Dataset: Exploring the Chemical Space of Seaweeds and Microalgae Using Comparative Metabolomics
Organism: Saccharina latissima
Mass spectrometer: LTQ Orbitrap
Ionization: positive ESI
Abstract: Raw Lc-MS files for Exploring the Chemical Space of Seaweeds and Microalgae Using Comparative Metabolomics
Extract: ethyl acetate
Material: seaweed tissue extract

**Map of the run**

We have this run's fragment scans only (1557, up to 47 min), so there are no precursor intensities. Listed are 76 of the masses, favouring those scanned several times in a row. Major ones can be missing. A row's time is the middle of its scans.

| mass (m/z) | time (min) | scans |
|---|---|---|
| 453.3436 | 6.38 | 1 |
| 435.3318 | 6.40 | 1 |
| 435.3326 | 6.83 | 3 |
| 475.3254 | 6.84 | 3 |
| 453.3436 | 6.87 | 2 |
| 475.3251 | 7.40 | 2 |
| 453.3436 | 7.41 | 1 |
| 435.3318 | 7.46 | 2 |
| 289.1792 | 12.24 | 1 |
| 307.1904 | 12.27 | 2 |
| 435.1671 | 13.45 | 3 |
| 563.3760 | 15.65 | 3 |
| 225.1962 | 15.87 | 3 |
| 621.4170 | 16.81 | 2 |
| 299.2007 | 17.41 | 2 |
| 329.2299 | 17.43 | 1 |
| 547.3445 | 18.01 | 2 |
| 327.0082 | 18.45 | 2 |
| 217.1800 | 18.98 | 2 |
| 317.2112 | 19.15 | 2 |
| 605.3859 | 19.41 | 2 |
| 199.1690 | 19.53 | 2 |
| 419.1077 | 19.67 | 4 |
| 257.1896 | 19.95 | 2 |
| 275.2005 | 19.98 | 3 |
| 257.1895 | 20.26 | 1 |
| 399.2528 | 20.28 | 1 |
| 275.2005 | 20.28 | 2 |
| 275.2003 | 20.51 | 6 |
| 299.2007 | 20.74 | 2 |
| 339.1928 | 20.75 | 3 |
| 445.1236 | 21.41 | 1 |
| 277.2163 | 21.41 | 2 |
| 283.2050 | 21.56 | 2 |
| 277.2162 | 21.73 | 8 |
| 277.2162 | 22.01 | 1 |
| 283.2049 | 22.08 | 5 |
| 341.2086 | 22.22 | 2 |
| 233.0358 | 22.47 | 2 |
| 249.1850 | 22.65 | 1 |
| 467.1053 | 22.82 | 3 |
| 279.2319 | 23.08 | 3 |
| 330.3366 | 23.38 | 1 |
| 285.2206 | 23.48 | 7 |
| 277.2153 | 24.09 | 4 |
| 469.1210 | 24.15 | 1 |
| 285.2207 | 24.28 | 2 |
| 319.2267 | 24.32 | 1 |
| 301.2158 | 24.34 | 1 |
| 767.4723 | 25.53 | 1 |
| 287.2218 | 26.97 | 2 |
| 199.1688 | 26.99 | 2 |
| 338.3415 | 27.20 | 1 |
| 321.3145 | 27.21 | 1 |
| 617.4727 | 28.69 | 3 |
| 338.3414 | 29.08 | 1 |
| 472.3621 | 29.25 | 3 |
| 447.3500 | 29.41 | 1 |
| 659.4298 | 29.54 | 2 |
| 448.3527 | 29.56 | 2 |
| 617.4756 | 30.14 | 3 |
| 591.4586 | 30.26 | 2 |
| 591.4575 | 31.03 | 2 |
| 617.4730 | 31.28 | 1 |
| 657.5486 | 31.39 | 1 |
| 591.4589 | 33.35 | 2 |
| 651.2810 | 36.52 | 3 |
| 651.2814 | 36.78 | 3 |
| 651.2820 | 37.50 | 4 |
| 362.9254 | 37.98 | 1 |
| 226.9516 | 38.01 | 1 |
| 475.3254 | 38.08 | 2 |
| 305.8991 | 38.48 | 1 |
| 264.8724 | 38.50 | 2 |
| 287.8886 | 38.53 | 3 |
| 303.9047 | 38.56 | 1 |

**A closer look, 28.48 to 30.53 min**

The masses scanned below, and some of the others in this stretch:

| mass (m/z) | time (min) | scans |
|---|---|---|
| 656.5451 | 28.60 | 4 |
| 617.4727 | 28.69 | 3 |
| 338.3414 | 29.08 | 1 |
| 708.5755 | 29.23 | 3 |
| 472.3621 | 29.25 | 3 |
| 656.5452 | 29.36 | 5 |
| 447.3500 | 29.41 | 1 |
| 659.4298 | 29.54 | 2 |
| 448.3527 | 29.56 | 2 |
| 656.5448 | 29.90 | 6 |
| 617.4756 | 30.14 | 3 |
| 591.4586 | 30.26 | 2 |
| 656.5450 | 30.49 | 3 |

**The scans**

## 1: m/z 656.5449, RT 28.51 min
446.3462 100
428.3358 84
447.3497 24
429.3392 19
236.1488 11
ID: Ion formula C38H74NO7+; adduct and structure open.

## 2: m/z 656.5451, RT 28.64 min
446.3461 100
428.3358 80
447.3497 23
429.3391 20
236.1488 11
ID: Ion formula C38H74NO7+; adduct and structure open.

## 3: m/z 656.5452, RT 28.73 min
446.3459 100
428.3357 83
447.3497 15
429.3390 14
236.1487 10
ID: Ion formula C38H74NO7+; adduct and structure open.

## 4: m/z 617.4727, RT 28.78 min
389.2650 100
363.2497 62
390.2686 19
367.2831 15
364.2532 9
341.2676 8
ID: Ion formula C36H66NaO6+; adduct and structure open.

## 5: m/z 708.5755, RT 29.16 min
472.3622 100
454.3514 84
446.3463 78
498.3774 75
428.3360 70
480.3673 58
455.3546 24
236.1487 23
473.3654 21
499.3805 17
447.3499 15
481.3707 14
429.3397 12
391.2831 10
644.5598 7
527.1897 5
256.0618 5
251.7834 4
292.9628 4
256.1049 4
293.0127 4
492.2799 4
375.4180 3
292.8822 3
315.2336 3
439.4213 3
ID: Formula candidates: C42H78NO7+ 0.24. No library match.

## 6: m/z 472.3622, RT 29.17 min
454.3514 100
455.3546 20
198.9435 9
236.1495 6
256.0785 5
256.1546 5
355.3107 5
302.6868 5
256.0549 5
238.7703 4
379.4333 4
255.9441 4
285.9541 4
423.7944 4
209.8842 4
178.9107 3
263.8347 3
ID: Losses from the precursor: H2O to 454.3514. Formula candidates: C26H50NO6+ 0.76. The first would be C26H49NO6 as [M+H]+. Under C26H50NO6+: assigned ions: 454.3514 C26H48NO5+, 256.1546 C13H22NO4+, 236.1495 C10H22NO5+. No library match.

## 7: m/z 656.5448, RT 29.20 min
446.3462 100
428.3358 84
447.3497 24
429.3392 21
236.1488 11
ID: Ion formula C38H74NO7+; adduct and structure open.

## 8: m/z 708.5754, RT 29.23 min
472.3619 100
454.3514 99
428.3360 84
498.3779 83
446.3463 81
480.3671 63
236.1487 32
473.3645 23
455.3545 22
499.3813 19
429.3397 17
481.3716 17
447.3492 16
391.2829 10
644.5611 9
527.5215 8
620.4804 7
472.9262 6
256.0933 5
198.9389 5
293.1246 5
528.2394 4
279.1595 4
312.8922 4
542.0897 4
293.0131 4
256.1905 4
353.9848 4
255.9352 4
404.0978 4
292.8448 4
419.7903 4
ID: Formula candidates: C42H78NO7+ 0.21. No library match.

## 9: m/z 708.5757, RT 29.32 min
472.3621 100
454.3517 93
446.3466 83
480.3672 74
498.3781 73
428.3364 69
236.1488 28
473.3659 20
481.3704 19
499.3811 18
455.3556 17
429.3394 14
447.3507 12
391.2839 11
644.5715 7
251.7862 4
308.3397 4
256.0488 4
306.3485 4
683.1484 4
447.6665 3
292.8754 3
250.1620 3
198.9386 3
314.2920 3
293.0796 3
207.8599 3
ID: Formula candidates: C42H78NO7+ 0.21. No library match.

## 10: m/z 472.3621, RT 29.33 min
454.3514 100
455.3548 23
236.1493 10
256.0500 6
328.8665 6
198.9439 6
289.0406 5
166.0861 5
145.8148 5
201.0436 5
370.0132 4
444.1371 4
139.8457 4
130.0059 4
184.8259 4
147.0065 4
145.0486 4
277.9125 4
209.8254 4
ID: Losses from the precursor: H2O to 454.3514. Formula candidates: C26H50NO6+ 0.57. The first would be C26H49NO6 as [M+H]+. Under C26H50NO6+: assigned ions: 454.3514 C26H48NO5+, 236.1493 C10H22NO5+, 166.0861 C9H12NO2+. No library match.

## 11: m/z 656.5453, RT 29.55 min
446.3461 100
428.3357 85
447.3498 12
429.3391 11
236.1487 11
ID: Ion formula C38H74NO7+; adduct and structure open.

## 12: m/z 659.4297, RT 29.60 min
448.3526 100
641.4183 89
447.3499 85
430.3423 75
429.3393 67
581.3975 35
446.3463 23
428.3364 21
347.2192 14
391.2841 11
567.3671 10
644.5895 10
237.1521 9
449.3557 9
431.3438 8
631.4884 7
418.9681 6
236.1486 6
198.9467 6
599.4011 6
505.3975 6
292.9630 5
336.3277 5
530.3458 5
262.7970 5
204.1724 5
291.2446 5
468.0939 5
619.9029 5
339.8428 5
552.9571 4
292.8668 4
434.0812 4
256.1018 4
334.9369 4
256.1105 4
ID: Ion formula C42H59O6+; adduct and structure open. A better scan would help confirm this.

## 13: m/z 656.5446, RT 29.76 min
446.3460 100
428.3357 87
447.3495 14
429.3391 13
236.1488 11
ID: Ion formula C38H74NO7+; adduct and structure open.

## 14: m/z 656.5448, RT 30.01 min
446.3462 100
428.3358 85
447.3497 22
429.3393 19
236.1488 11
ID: Ion formula C38H74NO7+; adduct and structure open.

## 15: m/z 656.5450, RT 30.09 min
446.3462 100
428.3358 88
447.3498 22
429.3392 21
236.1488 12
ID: Ion formula C38H74NO7+; adduct and structure open.

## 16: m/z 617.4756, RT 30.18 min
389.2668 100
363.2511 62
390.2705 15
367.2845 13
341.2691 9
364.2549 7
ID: Ion C36H66NaO6+, likely [M+Na]+ of C36H66O6; structure open. Estimated probability 0.98. Likely class: Glycerolipids.
Peaks:
341.2691 C20H37O4+
363.2511 C20H36NaO4+
367.2845 C22H39O4+
389.2668 C22H38NaO4+

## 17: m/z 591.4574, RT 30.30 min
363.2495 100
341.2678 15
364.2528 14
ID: Formula candidates: C31H63N2O8+ 0.10. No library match.

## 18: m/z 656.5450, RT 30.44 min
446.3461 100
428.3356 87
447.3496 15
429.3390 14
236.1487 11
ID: Ion formula C38H74NO7+; adduct and structure open.

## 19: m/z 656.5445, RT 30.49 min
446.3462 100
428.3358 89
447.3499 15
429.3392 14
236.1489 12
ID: Ion formula C38H74NO7+; adduct and structure open.

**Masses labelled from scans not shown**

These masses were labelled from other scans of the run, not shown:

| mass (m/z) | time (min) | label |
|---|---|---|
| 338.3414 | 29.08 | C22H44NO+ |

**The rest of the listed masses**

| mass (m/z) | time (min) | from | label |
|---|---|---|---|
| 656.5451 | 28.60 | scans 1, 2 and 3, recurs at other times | probably C38H74NO7+ (perhaps background, or a peak's tail) |
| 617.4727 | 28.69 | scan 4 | probably C36H66NaO6+ |
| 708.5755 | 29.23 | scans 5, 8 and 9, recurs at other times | not assigned (perhaps background, or a peak's tail) |
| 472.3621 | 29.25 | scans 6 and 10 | not assigned |
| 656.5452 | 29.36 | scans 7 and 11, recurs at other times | probably C38H74NO7+ (perhaps background, or a peak's tail) |
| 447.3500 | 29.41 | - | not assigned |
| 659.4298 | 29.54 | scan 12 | probably C42H59O6+ |
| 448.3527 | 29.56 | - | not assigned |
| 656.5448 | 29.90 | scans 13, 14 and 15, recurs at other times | probably C38H74NO7+ (perhaps background, or a peak's tail) |
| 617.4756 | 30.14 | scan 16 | probably C36H66O6 [M+Na]+ |
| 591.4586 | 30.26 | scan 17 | not assigned |
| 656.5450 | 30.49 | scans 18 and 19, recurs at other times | probably C38H74NO7+ (perhaps background, or a peak's tail) |